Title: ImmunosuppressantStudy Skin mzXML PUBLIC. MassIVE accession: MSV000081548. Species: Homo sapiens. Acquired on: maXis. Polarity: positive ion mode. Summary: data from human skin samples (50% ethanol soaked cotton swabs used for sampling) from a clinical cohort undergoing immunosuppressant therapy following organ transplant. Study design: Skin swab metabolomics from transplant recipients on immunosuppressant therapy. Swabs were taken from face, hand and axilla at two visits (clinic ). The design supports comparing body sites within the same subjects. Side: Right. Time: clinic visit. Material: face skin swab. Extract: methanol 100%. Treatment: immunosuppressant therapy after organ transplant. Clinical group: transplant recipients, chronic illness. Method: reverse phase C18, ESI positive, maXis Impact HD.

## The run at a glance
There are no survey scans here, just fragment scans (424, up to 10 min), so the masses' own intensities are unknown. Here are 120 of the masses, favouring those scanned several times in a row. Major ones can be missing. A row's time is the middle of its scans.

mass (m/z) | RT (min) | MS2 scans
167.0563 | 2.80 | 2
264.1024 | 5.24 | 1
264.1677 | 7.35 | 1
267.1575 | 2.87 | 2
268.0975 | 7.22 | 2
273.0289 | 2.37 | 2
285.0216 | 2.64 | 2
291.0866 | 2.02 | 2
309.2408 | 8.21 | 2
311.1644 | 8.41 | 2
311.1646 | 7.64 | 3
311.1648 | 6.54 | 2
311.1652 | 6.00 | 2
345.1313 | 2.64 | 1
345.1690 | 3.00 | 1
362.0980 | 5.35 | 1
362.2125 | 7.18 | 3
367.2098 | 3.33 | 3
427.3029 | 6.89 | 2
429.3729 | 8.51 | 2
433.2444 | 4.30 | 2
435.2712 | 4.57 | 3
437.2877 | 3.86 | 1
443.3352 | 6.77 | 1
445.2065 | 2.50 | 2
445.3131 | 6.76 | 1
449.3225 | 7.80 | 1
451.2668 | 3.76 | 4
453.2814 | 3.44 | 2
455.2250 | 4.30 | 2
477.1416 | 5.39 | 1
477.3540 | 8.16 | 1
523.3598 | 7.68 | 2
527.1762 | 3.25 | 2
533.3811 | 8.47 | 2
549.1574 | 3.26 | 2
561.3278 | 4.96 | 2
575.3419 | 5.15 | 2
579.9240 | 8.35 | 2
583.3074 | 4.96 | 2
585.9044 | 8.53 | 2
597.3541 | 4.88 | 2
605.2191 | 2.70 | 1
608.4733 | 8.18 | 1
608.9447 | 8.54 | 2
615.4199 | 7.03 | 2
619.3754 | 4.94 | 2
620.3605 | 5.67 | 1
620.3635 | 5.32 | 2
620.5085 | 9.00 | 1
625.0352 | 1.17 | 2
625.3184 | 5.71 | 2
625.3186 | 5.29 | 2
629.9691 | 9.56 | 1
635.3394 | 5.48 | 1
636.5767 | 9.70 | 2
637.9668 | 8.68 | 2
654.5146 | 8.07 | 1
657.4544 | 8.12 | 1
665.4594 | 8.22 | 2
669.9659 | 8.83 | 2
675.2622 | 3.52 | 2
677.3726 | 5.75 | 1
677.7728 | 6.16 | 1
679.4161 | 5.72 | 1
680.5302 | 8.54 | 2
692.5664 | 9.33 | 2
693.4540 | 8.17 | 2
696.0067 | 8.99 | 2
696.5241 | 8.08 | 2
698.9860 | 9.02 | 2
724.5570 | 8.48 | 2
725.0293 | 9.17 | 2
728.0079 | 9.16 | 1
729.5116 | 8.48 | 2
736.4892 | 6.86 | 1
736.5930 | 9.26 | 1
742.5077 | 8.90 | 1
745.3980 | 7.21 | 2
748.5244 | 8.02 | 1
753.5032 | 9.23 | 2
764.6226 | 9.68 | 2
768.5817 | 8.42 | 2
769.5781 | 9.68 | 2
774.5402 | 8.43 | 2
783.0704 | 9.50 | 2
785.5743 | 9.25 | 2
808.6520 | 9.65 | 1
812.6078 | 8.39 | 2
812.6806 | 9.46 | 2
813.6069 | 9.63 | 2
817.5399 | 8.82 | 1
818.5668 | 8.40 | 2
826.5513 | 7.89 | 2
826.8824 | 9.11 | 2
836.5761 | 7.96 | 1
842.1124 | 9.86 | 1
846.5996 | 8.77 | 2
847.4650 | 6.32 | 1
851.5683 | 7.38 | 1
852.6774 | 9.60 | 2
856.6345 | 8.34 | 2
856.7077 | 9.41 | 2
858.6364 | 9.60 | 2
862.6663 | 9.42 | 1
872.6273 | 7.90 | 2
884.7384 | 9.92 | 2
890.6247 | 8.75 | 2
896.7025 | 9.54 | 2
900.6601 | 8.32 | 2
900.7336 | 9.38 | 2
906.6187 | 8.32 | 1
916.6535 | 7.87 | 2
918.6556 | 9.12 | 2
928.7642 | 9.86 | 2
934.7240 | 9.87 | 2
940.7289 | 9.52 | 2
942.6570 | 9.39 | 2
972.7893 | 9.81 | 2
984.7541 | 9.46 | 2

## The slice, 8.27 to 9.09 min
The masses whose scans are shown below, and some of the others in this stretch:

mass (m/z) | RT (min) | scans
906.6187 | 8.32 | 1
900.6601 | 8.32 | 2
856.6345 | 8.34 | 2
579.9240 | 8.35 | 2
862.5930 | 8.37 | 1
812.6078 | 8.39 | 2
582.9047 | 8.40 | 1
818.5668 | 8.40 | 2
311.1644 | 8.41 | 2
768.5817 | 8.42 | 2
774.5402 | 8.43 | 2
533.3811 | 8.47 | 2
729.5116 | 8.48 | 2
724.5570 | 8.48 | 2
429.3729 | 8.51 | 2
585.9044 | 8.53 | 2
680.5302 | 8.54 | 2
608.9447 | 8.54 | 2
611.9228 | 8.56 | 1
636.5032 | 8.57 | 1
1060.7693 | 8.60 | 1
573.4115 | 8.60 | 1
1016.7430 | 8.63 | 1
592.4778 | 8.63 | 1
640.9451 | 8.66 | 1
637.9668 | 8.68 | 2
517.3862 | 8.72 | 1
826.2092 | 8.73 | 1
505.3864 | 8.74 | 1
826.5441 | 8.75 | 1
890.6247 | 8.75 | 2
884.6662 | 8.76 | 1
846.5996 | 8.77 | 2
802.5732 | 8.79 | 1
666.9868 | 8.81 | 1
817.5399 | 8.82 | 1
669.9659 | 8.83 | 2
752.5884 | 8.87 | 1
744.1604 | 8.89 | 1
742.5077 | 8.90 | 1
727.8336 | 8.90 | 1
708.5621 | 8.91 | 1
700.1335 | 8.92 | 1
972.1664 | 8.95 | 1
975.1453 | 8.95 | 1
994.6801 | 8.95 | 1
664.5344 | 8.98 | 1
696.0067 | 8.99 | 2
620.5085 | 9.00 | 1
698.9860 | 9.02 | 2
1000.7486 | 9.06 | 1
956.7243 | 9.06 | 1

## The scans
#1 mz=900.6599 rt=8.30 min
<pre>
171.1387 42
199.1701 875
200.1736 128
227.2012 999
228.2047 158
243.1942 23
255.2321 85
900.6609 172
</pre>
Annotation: Likely formula C46H90O15 ([M+NH4]+, ion C46H94NO15+). Estimated probability 0.95. Class: Glycerolipids.
Chance of each structure for C46H90O15 [M+NH4]+:
- CCCCCCCCCCCC(=O)OCCOCCOCCOCCOCCOCCOCCOCCOCCOCCOCCOCCOC(=O)CCCCCCCCC, p=48%
- CCCCCCCCCCCCCC(=O)OCCOCCOCCOCCOCCOCCOCCOCCOCCOCCOCCOCCOC(=O)CCCCCCC (in silico), p=8%
- something else, p=44%
Peak formulas, by exact mass:
- m/z 900.6609 C46H94NO15+ precursor
- m/z 255.2321 C16H31O2+
- m/z 227.2012 C14H27O2+
- m/z 199.1701 C12H23O2+
- m/z 171.1387 C10H19O2+

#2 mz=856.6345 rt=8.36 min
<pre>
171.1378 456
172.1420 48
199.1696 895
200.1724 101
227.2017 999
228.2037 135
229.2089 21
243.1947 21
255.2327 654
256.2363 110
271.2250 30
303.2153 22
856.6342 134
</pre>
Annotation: Likely formula C44H86O14 ([M+NH4]+, ion C44H90NO14+). Estimated probability 0.97.
Chance of each structure for C44H86O14 [M+NH4]+:
- CCCCCCCCCCCC(=O)OCCOCCOCCOCCOCCOCCOCCOCCOCCOCCOCCOC(=O)CCCCCCCCC, p=25%
- CCCCCCCCCCCCCC(=O)OCCOCCOCCOCCOCCOCCOCCOCCOCCOCCOCCOC(=O)CCCCCCC (in silico), p=16%
- something else, p=59%
Peak formulas, by exact mass:
- m/z 856.6342 C44H90NO14+ precursor
- m/z 255.2327 C16H31O2+
- m/z 227.2017 C14H27O2+
- m/z 199.1696 C12H23O2+
- m/z 171.1378 C10H19O2+

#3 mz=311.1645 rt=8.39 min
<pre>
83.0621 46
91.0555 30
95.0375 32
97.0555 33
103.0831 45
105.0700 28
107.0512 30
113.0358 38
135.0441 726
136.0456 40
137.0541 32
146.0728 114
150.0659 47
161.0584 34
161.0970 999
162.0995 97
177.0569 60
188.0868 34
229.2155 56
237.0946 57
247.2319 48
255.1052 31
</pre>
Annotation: Level 2: Avobenzone | C20H22O3 | [M+H]+ | COc1ccc(C(=O)CC(=O)c2ccc(C(C)(C)C)cc2)cc1. Compound class: Phenylpropanoids and polyketides > Linear 1,3-diarylpropanoids.
Peak formulas, by exact mass:
- m/z 161.0970 C11H13O+
- m/z 146.0728 C10H10O+•
- m/z 135.0441 C8H7O2+ methylenedioxybenzyl or methoxybenzoyl

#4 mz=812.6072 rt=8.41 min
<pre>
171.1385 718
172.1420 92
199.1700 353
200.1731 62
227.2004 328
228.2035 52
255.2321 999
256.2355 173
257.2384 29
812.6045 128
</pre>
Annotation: Likely formula C42H82O13 ([M+NH4]+, ion C42H86NO13+). Estimated probability 0.96.
Chance of each structure for C42H82O13 [M+NH4]+:
- CCCCCCCCCCCC(=O)OCCOCCOCCOCCOCCOCCOCCOCCOCCOCCOC(=O)CCCCCCCCC, p=32%
- CCCCCCCCCCCCCC(=O)OCCOCCOCCOCCOCCOCCOCCOCCOCCOCCOC(=O)CCCCCCC (in silico), p=9%
- something else, p=59%
Peak formulas, by exact mass:
- m/z 812.6045 C42H86NO13+ precursor
- m/z 255.2321 C16H31O2+
- m/z 227.2004 C14H27O2+
- m/z 199.1700 C12H23O2+
- m/z 171.1385 C10H19O2+

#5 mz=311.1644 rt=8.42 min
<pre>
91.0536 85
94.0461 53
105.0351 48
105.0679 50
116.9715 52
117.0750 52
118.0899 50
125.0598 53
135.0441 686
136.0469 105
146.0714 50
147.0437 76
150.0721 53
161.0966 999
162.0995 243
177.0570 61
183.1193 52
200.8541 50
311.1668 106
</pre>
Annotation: Level 2: Avobenzone | C20H22O3 | [M+H]+ | COc1ccc(C(=O)CC(=O)c2ccc(C(C)(C)C)cc2)cc1 No standard was run, so an isomer is possible. (Linear 1,3-diarylpropanoids).
Peak formulas, by exact mass:
- m/z 311.1668 C20H23O3+ precursor
- m/z 161.0966 C11H13O+
- m/z 135.0441 C8H7O2+ methylenedioxybenzyl or methoxybenzoyl

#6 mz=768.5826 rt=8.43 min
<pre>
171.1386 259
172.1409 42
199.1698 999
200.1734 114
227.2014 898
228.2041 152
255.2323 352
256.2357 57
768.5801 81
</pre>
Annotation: Likely formula C40H78O12 ([M+NH4]+, ion C40H82NO12+). Estimated probability 0.97. Class: Glycerolipids.
Chance of each structure for C40H78O12 [M+NH4]+:
- CCCCCCCCCCCC(=O)OCCOCCOCCOCCOCCOCCOCCOCCOCCOC(=O)CCCCCCCCC, p=44%
- CCCCCCCCCCCCCC(=O)OCCOCCOCCOCCOCCOCCOCCOCCOCCOC(=O)CCCCCCC (in silico), p=8%
- something else, p=48%
Peak formulas, by exact mass:
- m/z 768.5801 C40H82NO12+ precursor
- m/z 255.2323 C16H31O2+
- m/z 227.2014 C14H27O2+
- m/z 199.1698 C12H23O2+
- m/z 171.1386 C10H19O2+

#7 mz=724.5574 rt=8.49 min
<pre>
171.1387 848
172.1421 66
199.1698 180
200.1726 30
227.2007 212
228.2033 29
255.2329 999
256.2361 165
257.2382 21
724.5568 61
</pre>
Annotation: Likely formula C38H74O11 ([M+NH4]+, ion C38H78NO11+). Estimated probability 0.97. Class: Glycerolipids.
Chance of each structure for C38H74O11 [M+NH4]+:
- CCCCCCCCCCCCCC(=O)OCCOCCOCCOCCOCCOCCOCCOCCOC(=O)CCCCCCC (in silico), p=18%
- CCCCCCCCCCCC(=O)OCCOCCOCCOCCOCCOCCOCCOCCOC(=O)CCCCCCCCC, p=4%
- something else, p=78%
Peak formulas, by exact mass:
- m/z 724.5568 C38H78NO11+ precursor
- m/z 255.2329 C16H31O2+
- m/z 227.2007 C14H27O2+
- m/z 199.1698 C12H23O2+
- m/z 171.1387 C10H19O2+

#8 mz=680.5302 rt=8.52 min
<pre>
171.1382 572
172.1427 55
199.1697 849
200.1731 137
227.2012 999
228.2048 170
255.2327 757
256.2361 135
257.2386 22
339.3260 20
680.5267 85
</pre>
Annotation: Likely formula C36H70O10 ([M+NH4]+, ion C36H74NO10+). Estimated probability 0.99. Class: Fatty Acyls.
Chance of each structure for C36H70O10 [M+NH4]+:
- CCCCCCCCCCCC(=O)OCCOCCOCCOCCOCCOCCOCCOC(=O)CCCCCCCCC, p=50%
- CCCCCCCCCCCCCC(=O)OCCOCCOCCOCCOCCOCCOCCOC(=O)CCCCCCC (in silico), p=6%
- something else, p=44%
Peak formulas, by exact mass:
- m/z 680.5267 C36H74NO10+ precursor
- m/z 255.2327 C16H31O2+
- m/z 227.2012 C14H27O2+
- m/z 199.1697 C12H23O2+
- m/z 171.1382 C10H19O2+

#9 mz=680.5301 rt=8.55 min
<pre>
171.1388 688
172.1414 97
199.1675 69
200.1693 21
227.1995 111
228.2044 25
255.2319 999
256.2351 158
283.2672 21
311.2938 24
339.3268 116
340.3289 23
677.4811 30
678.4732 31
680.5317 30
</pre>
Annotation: Likely formula C36H70O10 ([M+NH4]+, ion C36H74NO10+). Estimated probability 0.95.
Chance of each structure for C36H70O10 [M+NH4]+:
- CCCCCCCCCCCCCC(=O)OCCOCCOCCOCCOCCOCCOCCOC(=O)CCCCCCC (in silico), p=20%
- something else, p=80%
Peak formulas, by exact mass:
- m/z 680.5317 C36H74NO10+ precursor
- m/z 339.3268 C22H43O2+
- m/z 255.2319 C16H31O2+
- m/z 227.1995 C14H27O2+
- m/z 171.1388 C10H19O2+

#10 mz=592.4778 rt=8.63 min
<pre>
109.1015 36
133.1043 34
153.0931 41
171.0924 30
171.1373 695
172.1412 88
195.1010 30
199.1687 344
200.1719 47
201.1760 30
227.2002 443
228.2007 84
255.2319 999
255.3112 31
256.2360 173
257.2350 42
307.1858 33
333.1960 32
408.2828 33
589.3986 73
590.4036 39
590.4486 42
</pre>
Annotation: Likely formula C32H62O8 ([M+NH4]+, ion C32H66NO8+). Estimated probability 0.91.
Chance of each structure for C32H62O8 [M+NH4]+:
- CCCCCCCCCCCCCC(=O)OCCOCCOCCOCCOCCOC(=O)CCCCCCC (in silico), p=20%
- CCCCCCCCCCCC(=O)OCCOCCOCCOCCOCCOC(=O)CCCCCCCCC, p=4%
- something else, p=76%
Peak formulas, by exact mass:
- m/z 255.2319 C16H31O2+
- m/z 227.2002 C14H27O2+
- m/z 199.1687 C12H23O2+
- m/z 171.1373 C10H19O2+

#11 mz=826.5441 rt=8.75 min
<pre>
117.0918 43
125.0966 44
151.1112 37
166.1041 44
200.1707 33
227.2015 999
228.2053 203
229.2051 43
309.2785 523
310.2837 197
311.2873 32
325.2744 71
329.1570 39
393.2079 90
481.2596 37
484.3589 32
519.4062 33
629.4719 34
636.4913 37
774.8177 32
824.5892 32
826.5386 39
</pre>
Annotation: A weak lead: PI 32:1, C41H77O13P, [M+NH4]+. This scan alone may not settle the call. Estimated probability 0.64.
Peak formulas, by exact mass:
- m/z 826.5386 C41H81NO13P+ precursor
- m/z 393.2079 C25H29O4+
- m/z 325.2744 C20H37O3+
- m/z 309.2785 C20H37O2+
- m/z 227.2015 C14H27O2+
- m/z 125.0966 C8H13O+
- m/z 117.0918 C6H13O2+

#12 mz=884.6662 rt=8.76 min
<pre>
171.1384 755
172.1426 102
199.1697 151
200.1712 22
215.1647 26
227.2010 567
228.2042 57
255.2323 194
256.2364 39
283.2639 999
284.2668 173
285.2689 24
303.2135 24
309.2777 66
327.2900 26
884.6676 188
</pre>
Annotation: Likely CCCCCCCCCCCC(=O)OCCOCCOCCOCCOCCOCCOCCOCCOCCOCCOCCOC(=O)CCCCCCCCCCC or a close isomer (C46H90O14, [M+NH4]+). This scan alone may not settle the call. Estimated probability 0.74.
Peak formulas, by exact mass:
- m/z 884.6676 C46H94NO14+ precursor
- m/z 309.2777 C20H37O2+
- m/z 283.2639 C18H35O2+
- m/z 255.2323 C16H31O2+
- m/z 227.2010 C14H27O2+
- m/z 199.1697 C12H23O2+
- m/z 171.1384 C10H19O2+

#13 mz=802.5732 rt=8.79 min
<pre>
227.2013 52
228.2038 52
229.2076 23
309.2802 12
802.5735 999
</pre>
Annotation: Best ion formula, uncertain: C42H82NaO12+. What was isolated is the M+1 isotope of that ion.

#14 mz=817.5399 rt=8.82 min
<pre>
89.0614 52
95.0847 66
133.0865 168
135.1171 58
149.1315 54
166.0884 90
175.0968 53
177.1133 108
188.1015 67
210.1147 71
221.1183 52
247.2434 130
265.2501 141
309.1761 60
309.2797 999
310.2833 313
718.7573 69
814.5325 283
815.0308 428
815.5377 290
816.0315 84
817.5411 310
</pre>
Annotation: Best ion formula, uncertain: C42H82KO12+. Another ion of the same compound would help confirm this.

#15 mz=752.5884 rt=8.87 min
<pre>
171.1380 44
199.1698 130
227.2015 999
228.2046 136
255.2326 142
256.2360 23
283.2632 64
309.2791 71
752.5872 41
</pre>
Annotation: [M+NH4]+ of C40H78O11; a weak lead is CCCCCCCCCCCC(=O)OCCOCCOCCOCCOCCOCCOCCOCCOC(=O)CCCCCCCCCCC or something close to it. Estimated probability 0.52. Class: Glycerolipids.
Peak formulas, by exact mass:
- m/z 752.5872 C40H82NO11+ precursor
- m/z 309.2791 C20H37O2+
- m/z 283.2632 C18H35O2+
- m/z 255.2326 C16H31O2+
- m/z 227.2015 C14H27O2+
- m/z 199.1698 C12H23O2+
- m/z 171.1380 C10H19O2+

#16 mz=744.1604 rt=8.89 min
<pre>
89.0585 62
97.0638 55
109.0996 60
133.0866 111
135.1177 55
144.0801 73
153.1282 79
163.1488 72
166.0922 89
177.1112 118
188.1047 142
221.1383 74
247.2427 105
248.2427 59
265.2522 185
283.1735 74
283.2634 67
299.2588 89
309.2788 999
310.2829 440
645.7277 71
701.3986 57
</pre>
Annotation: By mass alone: 163.1488 C12H19+, 153.1282 C10H17O+, 144.0801 C10H10N+, 135.1177 C10H15+, 133.0866 C6H13O3+.

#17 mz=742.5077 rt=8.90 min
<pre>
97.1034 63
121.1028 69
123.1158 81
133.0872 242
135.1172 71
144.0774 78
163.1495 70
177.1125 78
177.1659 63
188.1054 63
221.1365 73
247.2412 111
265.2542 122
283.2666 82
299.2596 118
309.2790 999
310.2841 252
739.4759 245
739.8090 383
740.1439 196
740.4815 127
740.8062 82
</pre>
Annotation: By mass alone: 135.1172 C10H15+.

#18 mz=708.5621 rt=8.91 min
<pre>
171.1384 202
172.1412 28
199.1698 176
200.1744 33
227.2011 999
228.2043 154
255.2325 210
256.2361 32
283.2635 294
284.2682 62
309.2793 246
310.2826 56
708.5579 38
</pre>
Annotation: Best ion formula, uncertain: C38H78NO10+. Estimated probability 0.59.
Chance of each structure for C38H74O10 [M+NH4]+:
- CCCCCCCCCCCC(=O)OCCOCCOCCOCCOCCOCCOCCOC(=O)CCCCCCCCCCC, p=6%
- CCCCCCCCCCCCCCCC(=O)OCCOCCOCCOCCOCCOCCOCCOC(=O)CCCCCCC, p=6%
- something else, p=88%
Peak formulas, by exact mass:
- m/z 708.5579 C38H78NO10+ precursor
- m/z 309.2793 C20H37O2+
- m/z 283.2635 C18H35O2+
- m/z 255.2325 C16H31O2+
- m/z 227.2011 C14H27O2+
- m/z 199.1698 C12H23O2+
- m/z 171.1384 C10H19O2+

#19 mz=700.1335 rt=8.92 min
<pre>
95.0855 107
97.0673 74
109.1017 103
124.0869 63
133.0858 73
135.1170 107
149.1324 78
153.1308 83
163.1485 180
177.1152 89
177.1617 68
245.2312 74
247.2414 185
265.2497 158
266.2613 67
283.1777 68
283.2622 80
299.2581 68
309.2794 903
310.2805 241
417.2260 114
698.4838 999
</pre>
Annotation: By mass alone: 163.1485 C12H19+, 149.1324 C11H17+, 135.1170 C10H15+, 109.1017 C8H13+, 95.0855 C7H11+.

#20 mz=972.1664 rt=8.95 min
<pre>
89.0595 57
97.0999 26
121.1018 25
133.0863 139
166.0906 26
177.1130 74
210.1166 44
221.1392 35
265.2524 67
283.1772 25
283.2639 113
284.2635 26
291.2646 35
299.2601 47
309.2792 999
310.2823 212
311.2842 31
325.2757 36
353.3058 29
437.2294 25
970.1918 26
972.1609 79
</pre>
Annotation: By mass alone: 133.0863 C6H13O3+, 89.0595 C4H9O2+.

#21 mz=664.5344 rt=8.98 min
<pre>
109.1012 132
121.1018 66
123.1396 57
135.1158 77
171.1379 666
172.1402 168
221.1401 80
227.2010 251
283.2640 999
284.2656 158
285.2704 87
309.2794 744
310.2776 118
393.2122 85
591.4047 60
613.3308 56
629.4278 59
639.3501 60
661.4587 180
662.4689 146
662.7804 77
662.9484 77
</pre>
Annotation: [M+NH4]+ of C36H70O9; a weak lead is CCCCCCCCCCCCCCCC(=O)OCCOCCOCCOCCOCCOCCOC(=O)CCCCCCC or something close to it. This scan alone may not settle the call. Estimated probability 0.51.
Chance of each structure for C36H70O9 [M+NH4]+:
- CCCCCCCCCCCCCCCC(=O)OCCOCCOCCOCCOCCOCCOC(=O)CCCCCCC, p=24%
- CCCCCCCCCCCC(=O)OCCOCCOCCOCCOCCOCCOC(=O)CCCCCCCCCCC, p=23%
- CCCCCCCCCCCCCC(=O)OCCOCCOCCOCCOCCOCCOC(=O)CCCCCCCCC (in silico), p=4%
- something else, p=49%
Peak formulas, by exact mass:
- m/z 309.2794 C20H37O2+
- m/z 283.2640 C18H35O2+
- m/z 227.2010 C14H27O2+
- m/z 171.1379 C10H19O2+
- m/z 121.1018 C9H13+
- m/z 109.1012 C8H13+

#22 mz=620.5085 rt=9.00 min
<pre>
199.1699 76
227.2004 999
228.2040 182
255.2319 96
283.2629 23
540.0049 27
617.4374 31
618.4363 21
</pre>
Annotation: [M+NH4]+ of C34H66O8; a weak lead is CCCCCCCCCCCC(=O)OCCOCCOCCOCCOCCOC(=O)CCCCCCCCCCC or something close to it. Estimated probability 0.57. Class: Fatty Acyls.
Peak formulas, by exact mass:
- m/z 255.2319 C16H31O2+
- m/z 227.2004 C14H27O2+
- m/z 199.1699 C12H23O2+

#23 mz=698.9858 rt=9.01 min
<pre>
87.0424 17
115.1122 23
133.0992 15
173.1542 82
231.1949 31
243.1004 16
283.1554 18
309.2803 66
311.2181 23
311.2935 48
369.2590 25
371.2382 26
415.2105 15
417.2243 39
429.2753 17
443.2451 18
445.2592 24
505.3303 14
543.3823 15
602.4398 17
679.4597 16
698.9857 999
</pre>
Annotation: By mass alone: 173.1542 C10H21O2+, 115.1122 C7H15O+.

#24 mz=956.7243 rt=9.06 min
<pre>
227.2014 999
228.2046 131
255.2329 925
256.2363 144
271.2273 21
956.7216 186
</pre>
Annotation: Likely formula C50H98O15 ([M+NH4]+, ion C50H102NO15+). Estimated probability 0.90. Class: Glycerolipids.
Chance of each structure for C50H98O15 [M+NH4]+:
- CCCCCCCCCCCCCC(=O)OCCOCCOCCOCCOCCOCCOCCOCCOCCOCCOCCOCCOC(=O)CCCCCCCCCCC (in silico), p=22%
- something else, p=78%
Peak formulas, by exact mass:
- m/z 956.7216 C50H102NO15+ precursor
- m/z 255.2329 C16H31O2+
- m/z 227.2014 C14H27O2+

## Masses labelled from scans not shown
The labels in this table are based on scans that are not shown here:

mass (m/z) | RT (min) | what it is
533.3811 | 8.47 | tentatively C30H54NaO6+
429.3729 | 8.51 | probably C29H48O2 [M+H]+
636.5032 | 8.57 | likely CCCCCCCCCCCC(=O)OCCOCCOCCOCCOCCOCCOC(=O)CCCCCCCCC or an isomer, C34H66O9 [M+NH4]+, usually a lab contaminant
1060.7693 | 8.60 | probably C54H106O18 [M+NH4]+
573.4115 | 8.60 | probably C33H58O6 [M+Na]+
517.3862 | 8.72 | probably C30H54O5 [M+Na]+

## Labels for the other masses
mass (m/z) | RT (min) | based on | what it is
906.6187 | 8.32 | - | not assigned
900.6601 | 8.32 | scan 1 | probably C46H90O15 [M+NH4]+, in a PEG-type series, so probably a contaminant
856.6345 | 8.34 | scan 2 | probably C44H86O14 [M+NH4]+, in a PEG-type series, so probably a contaminant
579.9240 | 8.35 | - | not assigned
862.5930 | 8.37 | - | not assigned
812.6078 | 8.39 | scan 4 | probably C42H82O13 [M+NH4]+, in a PEG-type series, so probably a contaminant
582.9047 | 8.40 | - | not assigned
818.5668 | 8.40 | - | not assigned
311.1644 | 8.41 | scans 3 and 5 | putatively Avobenzone, C20H22O3 [M+H]+
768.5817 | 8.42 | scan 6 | probably C40H78O12 [M+NH4]+, in a PEG-type series, so probably a contaminant
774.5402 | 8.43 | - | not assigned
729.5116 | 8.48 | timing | probably [M+Na]+ of the molecule that gives 724.5570 (C38H74O11), in a PEG-type series, so probably a contaminant
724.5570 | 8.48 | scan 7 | probably C38H74O11 [M+NH4]+, in a PEG-type series, so probably a contaminant
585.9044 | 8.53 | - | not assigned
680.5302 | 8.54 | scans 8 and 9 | probably C36H70O10 [M+NH4]+, in a PEG-type series, so probably a contaminant
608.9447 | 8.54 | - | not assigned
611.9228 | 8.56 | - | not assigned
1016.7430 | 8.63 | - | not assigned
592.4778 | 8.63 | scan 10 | probably C32H62O8 [M+NH4]+, in a PEG-type series, so probably a contaminant
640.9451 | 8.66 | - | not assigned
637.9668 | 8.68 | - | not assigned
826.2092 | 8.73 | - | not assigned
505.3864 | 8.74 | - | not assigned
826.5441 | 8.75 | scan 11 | tentatively PI 32:1, C41H77O13P [M+NH4]+
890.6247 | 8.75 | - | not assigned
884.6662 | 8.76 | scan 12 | likely CCCCCCCCCCCC(=O)OCCOCCOCCOCCOCCOCCOCCOCCOCCOCCOCCOC(=O)CCCCCCCCCCC or an isomer, C46H90O14 [M+NH4]+, usually a lab contaminant
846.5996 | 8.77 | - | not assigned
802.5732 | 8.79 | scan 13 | perhaps an isotope peak of C42H82NaO12+
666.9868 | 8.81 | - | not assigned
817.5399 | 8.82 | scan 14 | tentatively C42H82KO12+
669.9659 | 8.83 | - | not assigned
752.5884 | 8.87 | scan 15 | tentatively CCCCCCCCCCCC(=O)OCCOCCOCCOCCOCCOCCOCCOCCOC(=O)CCCCCCCCCCC or an isomer, C40H78O11 [M+NH4]+, usually a lab contaminant
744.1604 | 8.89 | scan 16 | not assigned
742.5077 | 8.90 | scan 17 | not assigned
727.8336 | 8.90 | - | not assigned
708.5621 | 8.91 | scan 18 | tentatively C38H78NO10+
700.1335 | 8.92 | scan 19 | not assigned
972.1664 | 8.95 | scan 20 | not assigned
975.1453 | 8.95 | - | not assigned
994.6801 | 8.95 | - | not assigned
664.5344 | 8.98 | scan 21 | tentatively CCCCCCCCCCCCCCCC(=O)OCCOCCOCCOCCOCCOCCOC(=O)CCCCCCC or an isomer, C36H70O9 [M+NH4]+, usually a lab contaminant
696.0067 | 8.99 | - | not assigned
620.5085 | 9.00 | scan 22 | tentatively CCCCCCCCCCCC(=O)OCCOCCOCCOCCOCCOC(=O)CCCCCCCCCCC or an isomer, C34H66O8 [M+NH4]+, usually a lab contaminant
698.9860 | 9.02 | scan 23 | not assigned
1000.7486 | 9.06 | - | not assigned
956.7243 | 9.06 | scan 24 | probably C50H98O15 [M+NH4]+

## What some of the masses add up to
- At 8.48 min, 2 masses probably come from one molecule, C38H74O11, in a PEG-type series, so probably a contaminant: 724.5570 [M+NH4]+ and 729.5116 [M+Na]+.